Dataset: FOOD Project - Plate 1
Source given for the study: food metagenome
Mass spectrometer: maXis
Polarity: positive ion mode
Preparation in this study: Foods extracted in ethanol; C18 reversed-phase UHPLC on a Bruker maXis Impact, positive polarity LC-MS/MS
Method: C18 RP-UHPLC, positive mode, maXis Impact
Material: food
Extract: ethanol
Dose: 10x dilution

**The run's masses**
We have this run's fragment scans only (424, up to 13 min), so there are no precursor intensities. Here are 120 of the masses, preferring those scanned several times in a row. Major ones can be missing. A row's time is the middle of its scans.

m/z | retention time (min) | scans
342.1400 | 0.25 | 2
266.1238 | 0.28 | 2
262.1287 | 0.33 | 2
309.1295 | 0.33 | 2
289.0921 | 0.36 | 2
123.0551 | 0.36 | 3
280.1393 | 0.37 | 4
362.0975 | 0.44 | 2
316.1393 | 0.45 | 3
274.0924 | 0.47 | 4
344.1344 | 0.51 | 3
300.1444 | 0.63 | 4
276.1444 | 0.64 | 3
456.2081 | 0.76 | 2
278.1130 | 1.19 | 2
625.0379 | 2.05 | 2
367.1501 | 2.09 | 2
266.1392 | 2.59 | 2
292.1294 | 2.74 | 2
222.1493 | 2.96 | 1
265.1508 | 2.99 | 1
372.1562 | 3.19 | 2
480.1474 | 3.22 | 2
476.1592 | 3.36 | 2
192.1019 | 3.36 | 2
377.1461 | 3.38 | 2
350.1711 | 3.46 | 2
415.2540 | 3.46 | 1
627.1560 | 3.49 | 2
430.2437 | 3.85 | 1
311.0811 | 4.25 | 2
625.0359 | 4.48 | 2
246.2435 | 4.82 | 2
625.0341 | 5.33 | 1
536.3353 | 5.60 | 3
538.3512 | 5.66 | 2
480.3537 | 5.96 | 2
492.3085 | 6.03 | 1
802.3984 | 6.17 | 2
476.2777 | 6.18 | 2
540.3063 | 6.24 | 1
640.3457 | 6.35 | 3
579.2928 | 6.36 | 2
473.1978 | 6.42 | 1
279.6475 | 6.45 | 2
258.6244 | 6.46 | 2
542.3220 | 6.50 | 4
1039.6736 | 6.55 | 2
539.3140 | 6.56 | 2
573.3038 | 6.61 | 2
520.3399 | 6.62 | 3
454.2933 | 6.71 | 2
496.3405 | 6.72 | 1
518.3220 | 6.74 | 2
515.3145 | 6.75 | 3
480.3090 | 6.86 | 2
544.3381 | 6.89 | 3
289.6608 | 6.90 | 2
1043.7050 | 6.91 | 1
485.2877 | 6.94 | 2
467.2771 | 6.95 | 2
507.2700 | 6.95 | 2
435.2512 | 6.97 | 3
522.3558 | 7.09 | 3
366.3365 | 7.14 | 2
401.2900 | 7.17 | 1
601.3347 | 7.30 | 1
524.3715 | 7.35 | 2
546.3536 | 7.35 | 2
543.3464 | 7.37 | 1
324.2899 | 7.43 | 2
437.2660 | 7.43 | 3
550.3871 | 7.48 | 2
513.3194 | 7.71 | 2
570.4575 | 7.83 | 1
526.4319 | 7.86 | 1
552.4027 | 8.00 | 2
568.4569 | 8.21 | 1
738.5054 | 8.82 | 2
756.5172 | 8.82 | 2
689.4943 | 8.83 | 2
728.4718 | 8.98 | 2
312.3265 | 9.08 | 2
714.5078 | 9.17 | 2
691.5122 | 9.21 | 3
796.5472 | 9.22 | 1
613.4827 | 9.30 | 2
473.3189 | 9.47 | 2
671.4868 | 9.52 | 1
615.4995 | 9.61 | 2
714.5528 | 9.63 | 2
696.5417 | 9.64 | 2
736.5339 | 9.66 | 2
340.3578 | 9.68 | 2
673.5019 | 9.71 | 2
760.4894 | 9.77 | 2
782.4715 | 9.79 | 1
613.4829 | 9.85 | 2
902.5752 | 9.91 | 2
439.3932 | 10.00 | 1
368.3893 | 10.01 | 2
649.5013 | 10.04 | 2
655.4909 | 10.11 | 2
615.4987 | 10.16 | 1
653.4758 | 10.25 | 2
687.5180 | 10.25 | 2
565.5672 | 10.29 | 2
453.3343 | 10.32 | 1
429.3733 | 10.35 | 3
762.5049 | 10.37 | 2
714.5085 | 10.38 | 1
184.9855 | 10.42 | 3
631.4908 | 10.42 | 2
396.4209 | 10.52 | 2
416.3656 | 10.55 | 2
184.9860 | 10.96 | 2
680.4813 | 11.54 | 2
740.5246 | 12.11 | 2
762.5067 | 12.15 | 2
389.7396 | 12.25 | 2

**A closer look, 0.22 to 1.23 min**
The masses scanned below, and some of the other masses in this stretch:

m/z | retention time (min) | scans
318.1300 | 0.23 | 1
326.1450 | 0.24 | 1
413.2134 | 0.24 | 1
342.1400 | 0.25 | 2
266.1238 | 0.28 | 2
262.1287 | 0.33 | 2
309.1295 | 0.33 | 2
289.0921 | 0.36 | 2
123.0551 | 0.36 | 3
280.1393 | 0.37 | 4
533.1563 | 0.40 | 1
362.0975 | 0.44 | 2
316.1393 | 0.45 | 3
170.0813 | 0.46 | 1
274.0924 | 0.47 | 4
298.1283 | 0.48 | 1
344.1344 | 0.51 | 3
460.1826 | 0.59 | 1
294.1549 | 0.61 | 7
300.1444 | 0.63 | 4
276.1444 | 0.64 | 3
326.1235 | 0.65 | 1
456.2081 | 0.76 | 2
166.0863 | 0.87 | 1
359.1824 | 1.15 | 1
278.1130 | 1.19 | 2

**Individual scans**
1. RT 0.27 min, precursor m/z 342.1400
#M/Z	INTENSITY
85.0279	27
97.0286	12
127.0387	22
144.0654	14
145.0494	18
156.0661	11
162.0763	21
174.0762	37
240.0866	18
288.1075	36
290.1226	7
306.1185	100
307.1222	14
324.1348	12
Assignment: C12H24NO10+; most likely C12H23NO10 as [M+H]+. No structure assigned. Confidence 0.96.
Assigned peaks: m/z 85.0279 C4H5O2+; m/z 97.0286 C5H5O2+; m/z 127.0387 C6H7O3+; m/z 144.0654 C6H10NO3+; m/z 145.0494 C6H9O4+; m/z 156.0661 C7H10NO3+; m/z 162.0763 C6H12NO4+; m/z 174.0762 C7H12NO4+; m/z 240.0866 C11H14NO5+; m/z 288.1075 C12H18NO7+ loss of 3 H2O; m/z 306.1185 C12H20NO8+ loss of 2 H2O

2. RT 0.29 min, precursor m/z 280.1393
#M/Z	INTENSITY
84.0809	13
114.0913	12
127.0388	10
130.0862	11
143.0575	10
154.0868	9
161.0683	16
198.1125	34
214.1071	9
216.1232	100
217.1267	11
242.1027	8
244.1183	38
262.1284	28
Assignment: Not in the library, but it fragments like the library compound (CC(C)(C)C(N)C(=O)OCC(=O)C(O)C(O)C(O)CO) offset by -14.0157 = -CH2. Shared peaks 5, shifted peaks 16. Likely C11H21NO7, observed as [M+H]+. The link is tentative.
Assigned peaks: m/z 84.0809 C5H10N+; m/z 114.0913 C6H12NO+; m/z 130.0862 C6H12NO2+; m/z 154.0868 C8H12NO2+; m/z 198.1125 C10H16NO3+; m/z 216.1232 C10H18NO4+ loss of CH2O2 + H2O; m/z 244.1183 C11H18NO5+ loss of 2 H2O; m/z 262.1284 C11H20NO6+ loss of H2O

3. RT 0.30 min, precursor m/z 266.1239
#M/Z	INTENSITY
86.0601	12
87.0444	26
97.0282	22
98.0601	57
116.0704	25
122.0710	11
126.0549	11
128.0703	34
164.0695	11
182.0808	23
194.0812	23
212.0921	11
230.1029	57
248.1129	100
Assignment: C10H20NO7+; most likely C10H19NO7 as [M+H]+. No structure assigned. Confidence 0.96.
Assigned peaks: m/z 86.0601 C4H8NO+; m/z 87.0444 C4H7O2+; m/z 97.0282 C5H5O2+; m/z 98.0601 C5H8NO+; m/z 116.0704 C5H10NO2+; m/z 126.0549 C6H8NO2+; m/z 128.0703 C6H10NO2+; m/z 164.0695 C9H10NO2+; m/z 182.0808 C9H12NO3+; m/z 194.0812 C10H12NO3+; m/z 212.0921 C10H14NO4+ loss of 3 H2O; m/z 230.1029 C10H16NO5+ loss of 2 H2O; m/z 248.1129 C10H18NO6+ loss of H2O
Possible structures for C10H19NO7 [M+H]+ (probability): 30% 1-[(3-carboxypropyl)amino]-1-deoxy-fructofuranose, O=C(O)CCCNCC1(O)OC(CO)C(O)C1O; 9% O=C(O)CCCNCC1(O)OCC(O)C(O)C1O; 6% O=C(O)CCCNC1C(O)OC(CO)C(O)C1O; 4% O=C(O)CCCNCC(=O)C(O)C(O)C(O)CO; 3% O=C(O)CCCNCC1OC(O)(CO)C(O)C1O; 48% none of these

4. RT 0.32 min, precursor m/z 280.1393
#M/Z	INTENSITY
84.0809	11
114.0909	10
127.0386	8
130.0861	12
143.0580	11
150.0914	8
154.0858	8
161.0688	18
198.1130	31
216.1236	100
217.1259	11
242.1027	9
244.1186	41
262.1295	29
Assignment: C11H22NO7+; most likely C11H21NO7 as [M+H]+. No structure assigned. Confidence 0.99.
Assigned peaks: m/z 84.0809 C5H10N+; m/z 114.0909 C6H12NO+; m/z 127.0386 C6H7O3+; m/z 130.0861 C6H12NO2+; m/z 150.0914 C9H12NO+; m/z 154.0858 C8H12NO2+; m/z 198.1130 C10H16NO3+; m/z 216.1236 C10H18NO4+ loss of CH2O2 + H2O; m/z 244.1186 C11H18NO5+ loss of 2 H2O
Possible structures for C11H21NO7 [M+H]+ (probability): 22% CC(C)C(NCC(=O)C(O)C(O)C(O)CO)C(=O)O; 20% N-(1-Deoxy-1-fructosyl)valine, CC(C)C(NCC1(O)OC(CO)C(O)C1O)C(=O)O; 19% N-(1-deoxy-fructopyranos-1-yl)-valine betaine, CC(C)C(NCC1(O)OCC(O)C(O)C1O)C(=O)O; 8% CC(C)C(NC(C=O)C(O)C(O)C(O)CO)C(=O)O; 31% none of these

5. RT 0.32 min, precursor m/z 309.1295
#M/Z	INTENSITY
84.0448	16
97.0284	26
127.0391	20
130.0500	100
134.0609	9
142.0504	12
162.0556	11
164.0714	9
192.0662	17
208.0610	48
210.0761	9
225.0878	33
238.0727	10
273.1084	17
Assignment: C11H21N2O8+; most likely C11H20N2O8 as [M+H]+. No structure assigned. Confidence 0.96.
Assigned peaks: m/z 84.0448 C4H6NO+; m/z 97.0284 C5H5O2+; m/z 127.0391 C6H7O3+; m/z 130.0500 C5H8NO3+; m/z 142.0504 C6H8NO3+; m/z 162.0556 C9H8NO2+; m/z 164.0714 C9H10NO2+; m/z 192.0662 C10H10NO3+; m/z 208.0610 C10H10NO4+; m/z 210.0761 C10H12NO4+; m/z 273.1084 C11H17N2O6+ loss of 2 H2O
Possible structures for C11H20N2O8 [M+H]+ (probability): 45% NC(=O)CCC(NCC(=O)C(O)C(O)C(O)CO)C(=O)O; 3% NC(=O)CCC(NC(C=O)C(O)C(O)C(O)CO)C(=O)O (in silico); 52% none of these

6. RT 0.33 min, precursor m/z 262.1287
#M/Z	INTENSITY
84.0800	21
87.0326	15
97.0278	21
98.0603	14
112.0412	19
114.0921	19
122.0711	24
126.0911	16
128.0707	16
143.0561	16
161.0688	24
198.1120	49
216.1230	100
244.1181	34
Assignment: Elutes with scan 2, and the two masses fit one molecule, C11H21NO7, as [M+H]+ there and [M+H-H2O]+ here. That would make the ion C11H20NO6+.
Assigned peaks: m/z 84.0800 C5H10N+; m/z 97.0278 C5H5O2+; m/z 98.0603 C5H8NO+; m/z 114.0921 C6H12NO+; m/z 126.0911 C7H12NO+; m/z 128.0707 C6H10NO2+; m/z 198.1120 C10H16NO3+ loss of CH2O2 + H2O; m/z 216.1230 C10H18NO4+ loss of CH2O2; m/z 244.1181 C11H18NO5+ loss of H2O
Possible structures for C11H21NO7 [M+H-H2O]+ (probability): 14% CC(C)C(NCC(=O)C(O)C(O)C(O)CO)C(=O)O; 8% N-(1-deoxy-fructopyranos-1-yl)-valine betaine, CC(C)C(NCC1(O)OCC(O)C(O)C1O)C(=O)O; 7% N-(1-Deoxy-1-fructosyl)valine, CC(C)C(NCC1(O)OC(CO)C(O)C1O)C(=O)O; 71% none of these

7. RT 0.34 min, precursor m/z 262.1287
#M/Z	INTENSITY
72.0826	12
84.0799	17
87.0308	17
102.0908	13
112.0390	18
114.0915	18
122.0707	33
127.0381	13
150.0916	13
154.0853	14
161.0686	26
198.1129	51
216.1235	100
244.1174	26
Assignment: Elutes with scan 2, and together they fit one molecule, C11H21NO7, as [M+H]+ there and [M+H-H2O]+ here. So this ion is probably C11H20NO6+.
Assigned peaks: m/z 84.0799 C5H10N+; m/z 102.0908 C5H12NO+; m/z 112.0390 C5H6NO2+; m/z 114.0915 C6H12NO+; m/z 127.0381 C6H7O3+; m/z 150.0916 C9H12NO+; m/z 154.0853 C8H12NO2+; m/z 198.1129 C10H16NO3+ loss of CH2O2 + H2O; m/z 216.1235 C10H18NO4+ loss of CH2O2; m/z 244.1174 C11H18NO5+ loss of H2O
Possible structures for C11H21NO7 [M+H-H2O]+ (probability): 14% CC(C)C(NCC(=O)C(O)C(O)C(O)CO)C(=O)O; 8% N-(1-deoxy-fructopyranos-1-yl)-valine betaine, CC(C)C(NCC1(O)OCC(O)C(O)C1O)C(=O)O; 7% N-(1-Deoxy-1-fructosyl)valine, CC(C)C(NCC1(O)OC(CO)C(O)C1O)C(=O)O; 71% none of these

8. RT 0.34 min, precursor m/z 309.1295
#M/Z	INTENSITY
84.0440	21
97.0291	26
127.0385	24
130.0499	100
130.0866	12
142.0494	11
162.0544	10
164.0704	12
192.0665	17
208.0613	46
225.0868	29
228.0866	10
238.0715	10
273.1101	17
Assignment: C11H21N2O8+; most likely C11H20N2O8 as [M+H]+. No structure assigned. Confidence 0.95.
Assigned peaks: m/z 84.0440 C4H6NO+; m/z 97.0291 C5H5O2+; m/z 127.0385 C6H7O3+; m/z 130.0499 C5H8NO3+; m/z 130.0866 C6H12NO2+; m/z 142.0494 C6H8NO3+; m/z 162.0544 C9H8NO2+; m/z 164.0704 C9H10NO2+; m/z 225.0868 C10H13N2O4+; m/z 228.0866 C10H14NO5+; m/z 238.0715 C11H12NO5+
Possible structures for C11H20N2O8 [M+H]+ (probability): 45% NC(=O)CCC(NCC(=O)C(O)C(O)C(O)CO)C(=O)O; 3% NC(=O)CCC(NC(C=O)C(O)C(O)C(O)CO)C(=O)O (in silico); 52% none of these

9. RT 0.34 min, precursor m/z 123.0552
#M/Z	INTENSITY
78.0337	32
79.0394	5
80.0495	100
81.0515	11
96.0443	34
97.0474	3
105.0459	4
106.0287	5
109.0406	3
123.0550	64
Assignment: [M+H]+ of C6H6N2O: Nicotinamide, NC(=O)c1cccnc1. Confidence 0.91.
Assigned peaks: m/z 78.0337 C5H4N+ loss of CH3NO; m/z 80.0495 C5H6N+ loss of HNCO; m/z 96.0443 C5H6NO+ loss of HCN; m/z 106.0287 C6H4NO+ loss of NH3; m/z 123.0550 C6H7N2O+ (precursor)
Possible structures for C6H6N2O [M+H]+ (probability): 91% Nicotinamide, NC(=O)c1cccnc1; 9% none of these

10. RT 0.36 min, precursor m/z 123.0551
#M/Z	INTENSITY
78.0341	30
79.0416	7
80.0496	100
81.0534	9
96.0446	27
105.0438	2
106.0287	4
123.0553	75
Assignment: The ion is C6H7N2O+. Confidence 1.00.
Assigned peaks: m/z 78.0341 C5H4N+ loss of CH3NO; m/z 80.0496 C5H6N+ loss of HNCO; m/z 96.0446 C5H6NO+ loss of HCN; m/z 123.0553 C6H7N2O+ (precursor)

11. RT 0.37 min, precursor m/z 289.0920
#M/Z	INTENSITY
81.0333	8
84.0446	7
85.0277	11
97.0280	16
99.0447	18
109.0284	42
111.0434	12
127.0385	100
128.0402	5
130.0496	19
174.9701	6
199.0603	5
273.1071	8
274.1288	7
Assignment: The ion is C12H17O8+. Confidence 1.00.
Assigned peaks: m/z 81.0333 C5H5O+; m/z 85.0277 C4H5O2+; m/z 97.0280 C5H5O2+; m/z 99.0447 C5H7O2+; m/z 109.0284 C6H5O2+; m/z 111.0434 C6H7O2+; m/z 127.0385 C6H7O3+; m/z 199.0603 C9H11O5+ loss of C3H6O3

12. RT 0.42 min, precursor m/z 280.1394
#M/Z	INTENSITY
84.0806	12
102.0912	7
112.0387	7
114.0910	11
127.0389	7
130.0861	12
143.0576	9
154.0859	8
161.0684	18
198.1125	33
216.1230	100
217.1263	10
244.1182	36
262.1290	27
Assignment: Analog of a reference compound (CC(C)(C)C(N)C(=O)OCC(=O)C(O)C(O)C(O)CO); mass difference -14.0157, -CH2. 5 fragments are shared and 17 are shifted. That gives C11H21NO7 ([M+H]+). The link is tentative.
Assigned peaks: m/z 84.0806 C5H10N+; m/z 102.0912 C5H12NO+; m/z 114.0910 C6H12NO+; m/z 130.0861 C6H12NO2+; m/z 154.0859 C8H12NO2+; m/z 198.1125 C10H16NO3+; m/z 216.1230 C10H18NO4+ loss of CH2O2 + H2O; m/z 244.1182 C11H18NO5+ loss of 2 H2O; m/z 262.1290 C11H20NO6+ loss of H2O

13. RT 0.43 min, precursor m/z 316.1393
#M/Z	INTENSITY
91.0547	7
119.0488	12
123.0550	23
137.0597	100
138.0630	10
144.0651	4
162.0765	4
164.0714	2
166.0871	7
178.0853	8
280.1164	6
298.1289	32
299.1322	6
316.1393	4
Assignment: C14H22NO7+; most likely C14H21NO7 as [M+H]+. No structure assigned. Confidence 0.98.
Assigned peaks: m/z 91.0547 C7H7+; m/z 119.0488 C8H7O+; m/z 137.0597 C8H9O2+; m/z 144.0651 C6H10NO3+; m/z 162.0765 C6H12NO4+; m/z 166.0871 C9H12NO2+; m/z 178.0853 C10H12NO2+; m/z 298.1289 C14H20NO6+ loss of H2O; m/z 316.1393 C14H22NO7+ (precursor)
Possible structures for C14H21NO7 [M+H]+ (probability): 20% Oc1ccc(CCNCC2(O)OCC(O)C(O)C2O)cc1O; 3% OCC1OC(O)(CNCCc2ccc(O)c(O)c2)C(O)C1O (in silico); 77% none of these

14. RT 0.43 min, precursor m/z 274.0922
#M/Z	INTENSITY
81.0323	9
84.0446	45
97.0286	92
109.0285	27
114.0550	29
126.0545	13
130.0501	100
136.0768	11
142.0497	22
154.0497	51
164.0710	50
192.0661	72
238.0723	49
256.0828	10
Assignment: The ion is C11H16NO7+. Confidence 0.99.
Assigned peaks: m/z 84.0446 C4H6NO+; m/z 97.0286 C5H5O2+; m/z 109.0285 C6H5O2+; m/z 114.0550 C5H8NO2+; m/z 126.0545 C6H8NO2+; m/z 130.0501 C5H8NO3+; m/z 142.0497 C6H8NO3+; m/z 154.0497 C7H8NO3+; m/z 164.0710 C9H10NO2+; m/z 192.0661 C10H10NO3+
Possible structures for C11H17NO8 [M+H-H2O]+ (probability): 12% N-Fructosyl pyroglutamate, O=C(O)C1CCC(=O)N1CC1(O)OC(CO)C(O)C1O; 7% O=C(O)C1CCC(=O)N1CC1(O)OCC(O)C(O)C1O; 4% O=C(CN1C(=O)CCC1C(=O)O)C(O)C(O)C(O)CO; 77% none of these

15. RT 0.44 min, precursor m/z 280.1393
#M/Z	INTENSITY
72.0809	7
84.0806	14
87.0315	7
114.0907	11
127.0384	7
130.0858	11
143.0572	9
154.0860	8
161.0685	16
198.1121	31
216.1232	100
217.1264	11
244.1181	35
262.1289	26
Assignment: Level 3: related to the [M+H]+ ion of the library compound, CC(C)(C)C(N)C(=O)OCC(=O)C(O)C(O)C(O)CO, with -CH2 (-14.0157 Da). 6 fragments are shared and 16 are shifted. So [M+H]+ of C11H21NO7. The formula is firmer than the structure.
Assigned peaks: m/z 72.0809 C4H10N+; m/z 84.0806 C5H10N+; m/z 114.0907 C6H12NO+; m/z 130.0858 C6H12NO2+; m/z 154.0860 C8H12NO2+; m/z 198.1121 C10H16NO3+; m/z 216.1232 C10H18NO4+ loss of CH2O2 + H2O; m/z 244.1181 C11H18NO5+ loss of 2 H2O; m/z 262.1289 C11H20NO6+ loss of H2O

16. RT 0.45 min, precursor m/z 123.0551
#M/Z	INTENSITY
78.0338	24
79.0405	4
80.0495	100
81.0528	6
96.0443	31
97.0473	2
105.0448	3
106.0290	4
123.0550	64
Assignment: The ion is C6H7N2O+. Confidence 1.00. Class: Pyridines and derivatives.
Assigned peaks: m/z 78.0338 C5H4N+ loss of CH3NO; m/z 80.0495 C5H6N+ loss of HNCO; m/z 96.0443 C5H6NO+ loss of HCN; m/z 123.0550 C6H7N2O+ (precursor)

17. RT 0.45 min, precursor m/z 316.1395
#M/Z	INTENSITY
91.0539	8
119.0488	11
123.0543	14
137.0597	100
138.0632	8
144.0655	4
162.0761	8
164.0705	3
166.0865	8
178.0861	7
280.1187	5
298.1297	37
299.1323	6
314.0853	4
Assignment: The ion is C14H22NO7+. Confidence 1.00.
Assigned peaks: m/z 91.0539 C7H7+; m/z 119.0488 C8H7O+; m/z 137.0597 C8H9O2+; m/z 162.0761 C6H12NO4+; m/z 166.0865 C9H12NO2+; m/z 178.0861 C10H12NO2+

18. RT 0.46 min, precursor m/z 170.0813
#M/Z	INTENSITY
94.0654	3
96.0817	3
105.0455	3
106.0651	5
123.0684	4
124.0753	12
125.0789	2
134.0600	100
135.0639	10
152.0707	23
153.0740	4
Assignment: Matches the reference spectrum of pyridoxine. Formula C8H11NO3, ion [M+H]+, structure n1cc(CO)c(CO)c(O)c1C. Stereochemistry is not determined.
Assigned peaks: m/z 94.0654 C6H8N+ loss of C2H4O3; m/z 96.0817 C6H10N+ loss of C2H2O3; m/z 106.0651 C7H8N+ loss of CH2O2 + H2O; m/z 124.0753 C7H10NO+ loss of CH2O2; m/z 134.0600 C8H8NO+ loss of 2 H2O; m/z 152.0707 C8H10NO2+ loss of H2O

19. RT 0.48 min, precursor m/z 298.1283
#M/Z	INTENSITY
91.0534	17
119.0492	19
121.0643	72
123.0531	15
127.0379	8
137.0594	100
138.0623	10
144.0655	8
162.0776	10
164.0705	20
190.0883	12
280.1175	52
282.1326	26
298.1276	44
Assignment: Comes out with scan 13, and the two masses fit one molecule, C14H21NO7, as [M+H]+ there and [M+H-H2O]+ here. So this ion is probably C14H20NO6+.
Assigned peaks: m/z 91.0534 C7H7+; m/z 119.0492 C8H7O+; m/z 121.0643 C8H9O+; m/z 127.0379 C6H7O3+; m/z 137.0594 C8H9O2+; m/z 144.0655 C6H10NO3+; m/z 164.0705 C9H10NO2+; m/z 280.1175 C14H18NO5+ loss of H2O; m/z 298.1276 C14H20NO6+ (precursor)

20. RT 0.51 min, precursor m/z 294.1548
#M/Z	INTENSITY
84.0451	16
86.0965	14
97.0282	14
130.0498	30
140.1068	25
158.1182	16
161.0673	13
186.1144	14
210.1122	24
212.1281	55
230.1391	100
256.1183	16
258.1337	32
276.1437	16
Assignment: C12H24NO7+; most likely C12H23NO7 as [M+H]+. No structure assigned. Confidence 0.99.
Assigned peaks: m/z 84.0451 C4H6NO+; m/z 86.0965 C5H12N+; m/z 97.0282 C5H5O2+; m/z 130.0498 C5H8NO3+; m/z 140.1068 C8H14NO+; m/z 158.1182 C8H16NO2+; m/z 210.1122 C11H16NO3+; m/z 212.1281 C11H18NO3+; m/z 230.1391 C11H20NO4+ loss of CH2O2 + H2O; m/z 258.1337 C12H20NO5+ loss of 2 H2O; m/z 276.1437 C12H22NO6+ loss of H2O
Possible structures for C12H23NO7 [M+H]+ (probability): 20% CC(C)CC(NC(C=O)C(O)C(O)C(O)CO)C(=O)O; 7% CCC(C)C(NC(C=O)C(O)C(O)C(O)CO)C(=O)O (in silico); 73% none of these

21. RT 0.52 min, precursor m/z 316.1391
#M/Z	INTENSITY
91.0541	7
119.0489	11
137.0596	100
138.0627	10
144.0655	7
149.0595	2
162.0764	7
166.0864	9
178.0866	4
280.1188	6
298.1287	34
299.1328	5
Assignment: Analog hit: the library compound | OCC(O)C(O)C(O)CNCCc1ccc(O)c(O)c1 | [M+H]+ | delta +27.9949 | +CO. (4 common, 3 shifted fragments) Likely C14H21NO7, observed as [M+H]+. The link is tentative.
Assigned peaks: m/z 91.0541 C7H7+; m/z 119.0489 C8H7O+; m/z 137.0596 C8H9O2+; m/z 144.0655 C6H10NO3+; m/z 162.0764 C6H12NO4+; m/z 166.0864 C9H12NO2+; m/z 298.1287 C14H20NO6+ loss of H2O

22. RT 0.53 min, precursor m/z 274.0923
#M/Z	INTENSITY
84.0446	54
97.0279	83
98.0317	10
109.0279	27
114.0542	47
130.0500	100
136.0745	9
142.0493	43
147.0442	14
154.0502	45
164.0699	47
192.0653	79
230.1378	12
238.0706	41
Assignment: The ion is C11H16NO7+. Confidence 0.99.
Assigned peaks: m/z 84.0446 C4H6NO+; m/z 97.0279 C5H5O2+; m/z 109.0279 C6H5O2+; m/z 114.0542 C5H8NO2+; m/z 130.0500 C5H8NO3+; m/z 142.0493 C6H8NO3+; m/z 147.0442 C9H7O2+; m/z 154.0502 C7H8NO3+; m/z 164.0699 C9H10NO2+; m/z 192.0653 C10H10NO3+; m/z 238.0706 C11H12NO5+ loss of 2 H2O
Possible structures for C11H17NO8 [M+H-H2O]+ (probability): 12% N-Fructosyl pyroglutamate, O=C(O)C1CCC(=O)N1CC1(O)OC(CO)C(O)C1O; 7% O=C(O)C1CCC(=O)N1CC1(O)OCC(O)C(O)C1O; 4% O=C(CN1C(=O)CCC1C(=O)O)C(O)C(O)C(O)CO; 77% none of these

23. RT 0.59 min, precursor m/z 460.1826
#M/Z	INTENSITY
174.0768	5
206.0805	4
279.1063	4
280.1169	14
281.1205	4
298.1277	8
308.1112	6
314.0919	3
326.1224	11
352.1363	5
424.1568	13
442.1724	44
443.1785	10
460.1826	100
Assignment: Tentative formulas, best first: C21H26N5O7+, score 0.25. Small ions: 174.0768 C8H8N5+.

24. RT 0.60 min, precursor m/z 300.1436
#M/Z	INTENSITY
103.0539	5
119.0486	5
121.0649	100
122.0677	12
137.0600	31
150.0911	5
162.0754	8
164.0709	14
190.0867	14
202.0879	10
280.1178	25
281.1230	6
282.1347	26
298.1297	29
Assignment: C14H22NO6+; most likely C14H21NO6 as [M+H]+. No structure assigned. Confidence 0.98.
Assigned peaks: m/z 103.0539 C8H7+; m/z 119.0486 C8H7O+; m/z 121.0649 C8H9O+; m/z 137.0600 C8H9O2+; m/z 150.0911 C9H12NO+; m/z 162.0754 C6H12NO4+; m/z 164.0709 C9H10NO2+; m/z 190.0867 C11H12NO2+

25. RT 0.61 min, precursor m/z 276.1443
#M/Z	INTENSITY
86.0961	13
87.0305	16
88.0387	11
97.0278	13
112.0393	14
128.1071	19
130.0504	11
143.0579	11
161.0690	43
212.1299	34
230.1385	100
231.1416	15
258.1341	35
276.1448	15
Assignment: Elutes with scan 20, and the two masses fit one molecule, C12H23NO7, as [M+H]+ there and [M+H-H2O]+ here. So this ion is probably C12H22NO6+.
Assigned peaks: m/z 86.0961 C5H12N+; m/z 88.0387 C3H6NO2+; m/z 97.0278 C5H5O2+; m/z 112.0393 C5H6NO2+; m/z 128.1071 C7H14NO+; m/z 130.0504 C5H8NO3+; m/z 230.1385 C11H20NO4+ loss of CH2O2; m/z 258.1341 C12H20NO5+ loss of H2O; m/z 276.1448 C12H22NO6+ (precursor)
Possible structures for C12H23NO7 [M+H-H2O]+ (probability): 18% CC(C)CC(NCC(=O)C(O)C(O)C(O)CO)C(=O)O; 16% CC(C)CC(NC(C=O)C(O)C(O)C(O)CO)C(=O)O; 66% none of these

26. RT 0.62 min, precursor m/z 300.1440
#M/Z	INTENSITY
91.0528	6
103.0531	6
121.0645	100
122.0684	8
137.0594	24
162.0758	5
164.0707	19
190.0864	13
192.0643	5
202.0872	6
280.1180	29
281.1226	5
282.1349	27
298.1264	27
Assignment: C14H22NO6+; most likely C14H21NO6 as [M+H]+. No structure assigned. Confidence 0.99.
Assigned peaks: m/z 121.0645 C8H9O+; m/z 137.0594 C8H9O2+; m/z 162.0758 C6H12NO4+; m/z 164.0707 C9H10NO2+; m/z 190.0864 C11H12NO2+

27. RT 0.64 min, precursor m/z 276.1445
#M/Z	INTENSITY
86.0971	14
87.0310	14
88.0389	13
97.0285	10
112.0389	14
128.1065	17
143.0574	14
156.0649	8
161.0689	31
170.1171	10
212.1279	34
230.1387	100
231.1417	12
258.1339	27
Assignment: Appears at about the same time as scan 20, and the two masses fit one molecule, C12H23NO7, as [M+H]+ there and [M+H-H2O]+ here. The ion is then C12H22NO6+.
Assigned peaks: m/z 86.0971 C5H12N+; m/z 88.0389 C3H6NO2+; m/z 97.0285 C5H5O2+; m/z 112.0389 C5H6NO2+; m/z 128.1065 C7H14NO+; m/z 156.0649 C7H10NO3+; m/z 170.1171 C9H16NO2+; m/z 212.1279 C11H18NO3+ loss of CH2O2 + H2O; m/z 230.1387 C11H20NO4+ loss of CH2O2; m/z 258.1339 C12H20NO5+ loss of H2O
Possible structures for C12H23NO7 [M+H-H2O]+ (probability): 18% CC(C)CC(NCC(=O)C(O)C(O)C(O)CO)C(=O)O; 16% CC(C)CC(NC(C=O)C(O)C(O)C(O)CO)C(=O)O; 66% none of these

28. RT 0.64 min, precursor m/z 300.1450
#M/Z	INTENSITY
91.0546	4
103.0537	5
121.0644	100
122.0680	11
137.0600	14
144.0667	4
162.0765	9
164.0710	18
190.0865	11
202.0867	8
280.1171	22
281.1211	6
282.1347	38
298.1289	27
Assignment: C14H22NO6+; most likely C14H21NO6 as [M+H]+. No structure assigned. Confidence 0.98.
Assigned peaks: m/z 91.0546 C7H7+; m/z 103.0537 C8H7+; m/z 121.0644 C8H9O+; m/z 137.0600 C8H9O2+; m/z 162.0765 C6H12NO4+; m/z 164.0710 C9H10NO2+; m/z 190.0865 C11H12NO2+; m/z 202.0867 C12H12NO2+

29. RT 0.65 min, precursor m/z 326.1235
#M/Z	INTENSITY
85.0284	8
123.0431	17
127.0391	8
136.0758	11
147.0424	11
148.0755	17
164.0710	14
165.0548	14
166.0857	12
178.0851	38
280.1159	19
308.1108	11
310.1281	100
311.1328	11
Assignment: The ion is C15H20NO7+.

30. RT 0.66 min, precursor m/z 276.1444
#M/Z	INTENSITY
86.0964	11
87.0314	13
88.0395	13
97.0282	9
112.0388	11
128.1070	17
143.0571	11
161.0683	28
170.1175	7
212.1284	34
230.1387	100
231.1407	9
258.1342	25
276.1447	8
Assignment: Elutes with scan 20, and the two masses fit one molecule, C12H23NO7, as [M+H]+ there and [M+H-H2O]+ here. So this ion is probably C12H22NO6+.
Assigned peaks: m/z 86.0964 C5H12N+; m/z 88.0395 C3H6NO2+; m/z 97.0282 C5H5O2+; m/z 112.0388 C5H6NO2+; m/z 128.1070 C7H14NO+; m/z 170.1175 C9H16NO2+; m/z 212.1284 C11H18NO3+ loss of CH2O2 + H2O; m/z 230.1387 C11H20NO4+ loss of CH2O2; m/z 258.1342 C12H20NO5+ loss of H2O; m/z 276.1447 C12H22NO6+ (precursor)

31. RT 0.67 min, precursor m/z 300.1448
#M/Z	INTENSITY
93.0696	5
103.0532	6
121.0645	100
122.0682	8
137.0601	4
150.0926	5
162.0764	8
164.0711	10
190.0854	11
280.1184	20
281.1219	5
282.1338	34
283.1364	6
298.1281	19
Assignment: C14H22NO6+; most likely C14H21NO6 as [M+H]+. No structure assigned. Confidence 0.99.
Assigned peaks: m/z 93.0696 C7H9+; m/z 103.0532 C8H7+; m/z 121.0645 C8H9O+; m/z 137.0601 C8H9O2+; m/z 162.0764 C6H12NO4+; m/z 164.0711 C9H10NO2+; m/z 190.0854 C11H12NO2+; m/z 282.1338 C14H20NO5+ loss of H2O

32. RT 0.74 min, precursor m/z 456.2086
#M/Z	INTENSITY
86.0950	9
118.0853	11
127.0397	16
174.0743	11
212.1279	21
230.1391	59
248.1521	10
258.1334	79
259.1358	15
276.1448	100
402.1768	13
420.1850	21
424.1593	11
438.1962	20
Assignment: C18H34NO12+; most likely C18H33NO12 as [M+H]+. No structure assigned. Confidence 0.95.
Assigned peaks: m/z 118.0853 C5H12NO2+; m/z 127.0397 C6H7O3+; m/z 212.1279 C11H18NO3+; m/z 230.1391 C11H20NO4+; m/z 258.1334 C12H20NO5+; m/z 276.1448 C12H22NO6+; m/z 420.1850 C18H30NO10+ loss of 2 H2O; m/z 438.1962 C18H32NO11+ loss of H2O
Possible structures for C18H33NO12 [M+H]+ (probability): 23% CC(C)CC(NCC1(O)OCC(O)C(OC2OC(CO)C(O)C(O)C2O)C1O)C(=O)O; 13% CC(C)CC(NCC1(O)OC(CO)C(OC2OC(CO)C(O)C(O)C2O)C1O)C(=O)O; 64% none of these

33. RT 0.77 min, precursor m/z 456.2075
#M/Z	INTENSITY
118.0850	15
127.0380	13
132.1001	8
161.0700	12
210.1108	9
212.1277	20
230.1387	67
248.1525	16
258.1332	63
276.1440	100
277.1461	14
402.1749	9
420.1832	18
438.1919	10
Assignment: C18H34NO12+; most likely C18H33NO12 as [M+H]+. No structure assigned. Confidence 0.96.
Assigned peaks: m/z 127.0380 C6H7O3+; m/z 212.1277 C11H18NO3+; m/z 230.1387 C11H20NO4+; m/z 258.1332 C12H20NO5+; m/z 276.1440 C12H22NO6+; m/z 402.1749 C18H28NO9+ loss of 3 H2O
Possible structures for C18H33NO12 [M+H]+ (probability): 23% CC(C)CC(NCC1(O)OCC(O)C(OC2OC(CO)C(O)C(O)C2O)C1O)C(=O)O; 13% CC(C)CC(NCC1(O)OC(CO)C(OC2OC(CO)C(O)C(O)C2O)C1O)C(=O)O; 64% none of these

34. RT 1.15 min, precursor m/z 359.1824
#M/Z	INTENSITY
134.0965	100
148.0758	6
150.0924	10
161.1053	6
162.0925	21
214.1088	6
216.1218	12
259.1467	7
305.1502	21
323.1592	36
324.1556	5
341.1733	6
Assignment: C16H27N2O7+; most likely C16H26N2O7 as [M+H]+. No structure assigned. Confidence 0.80.
Assigned peaks: m/z 134.0965 C9H12N+; m/z 148.0758 C9H10NO+; m/z 216.1218 C10H18NO4+; m/z 305.1502 C16H21N2O4+ loss of 3 H2O; m/z 323.1592 C16H23N2O5+ loss of 2 H2O
Possible structures for C16H26N2O7 [M+H]+ (probability): 15% O=Cc1ccc(CO)n1CCCCNCC(=O)C(O)C(O)C(O)CO (in silico); 85% none of these

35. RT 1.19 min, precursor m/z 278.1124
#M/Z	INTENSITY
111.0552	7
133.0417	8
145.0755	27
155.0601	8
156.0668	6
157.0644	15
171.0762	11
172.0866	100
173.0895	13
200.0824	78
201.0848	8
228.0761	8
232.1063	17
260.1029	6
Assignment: Losses from the precursor: CH2O2 to 232.1063. Small ions: 172.0866 C10H10N3+, 171.0762 C7H11N2O3+, 145.0755 C9H9N2+, 111.0552 C5H7N2O+.

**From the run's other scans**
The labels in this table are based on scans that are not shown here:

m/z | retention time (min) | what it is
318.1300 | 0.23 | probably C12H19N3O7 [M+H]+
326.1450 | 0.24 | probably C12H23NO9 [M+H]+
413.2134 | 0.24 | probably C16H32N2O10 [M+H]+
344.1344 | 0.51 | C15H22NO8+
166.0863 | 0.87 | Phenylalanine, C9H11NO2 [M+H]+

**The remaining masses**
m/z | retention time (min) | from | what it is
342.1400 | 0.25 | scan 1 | probably C12H23NO10 [M+H]+
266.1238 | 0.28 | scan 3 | probably C10H19NO7 [M+H]+
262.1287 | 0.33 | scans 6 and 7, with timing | probably [M+H-H2O]+ of the molecule that gives 280.1393 (C11H21NO7)
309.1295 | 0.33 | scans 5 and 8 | probably C11H20N2O8 [M+H]+
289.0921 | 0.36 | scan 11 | C12H17O8+
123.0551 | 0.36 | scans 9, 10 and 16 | Nicotinamide, C6H6N2O [M+H]+
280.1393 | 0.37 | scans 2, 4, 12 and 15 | probably C11H21NO7 [M+H]+
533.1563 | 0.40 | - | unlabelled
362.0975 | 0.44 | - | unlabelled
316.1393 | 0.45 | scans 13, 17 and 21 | probably C14H21NO7 [M+H]+
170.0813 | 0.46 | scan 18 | putatively pyridoxine, C8H11NO3 [M+H]+
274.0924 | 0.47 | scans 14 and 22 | C11H16NO7+
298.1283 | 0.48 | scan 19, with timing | probably [M+H-H2O]+ of the molecule that gives 316.1393 (C14H21NO7)
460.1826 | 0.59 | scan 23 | unlabelled
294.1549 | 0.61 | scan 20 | probably C12H23NO7 [M+H]+
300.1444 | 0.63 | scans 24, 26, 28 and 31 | probably C14H21NO6 [M+H]+
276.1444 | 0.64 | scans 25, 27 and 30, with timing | probably [M+H-H2O]+ of the molecule that gives 294.1549 (C12H23NO7)
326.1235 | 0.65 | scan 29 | probably C15H20NO7+
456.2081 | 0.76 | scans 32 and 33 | probably C18H33NO12 [M+H]+
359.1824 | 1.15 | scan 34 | probably C16H26N2O7 [M+H]+
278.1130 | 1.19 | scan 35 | unlabelled

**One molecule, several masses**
- At 0.37 min, 2 masses probably come from one molecule, C11H21NO7: 280.1393 [M+H]+ and 262.1287 [M+H-H2O]+.
- At 0.45 min, 2 masses probably come from one molecule, C14H21NO7: 316.1393 [M+H]+ and 298.1283 [M+H-H2O]+.
- At 0.61 min, 2 masses probably come from one molecule, C12H23NO7: 294.1549 [M+H]+ and 276.1444 [M+H-H2O]+.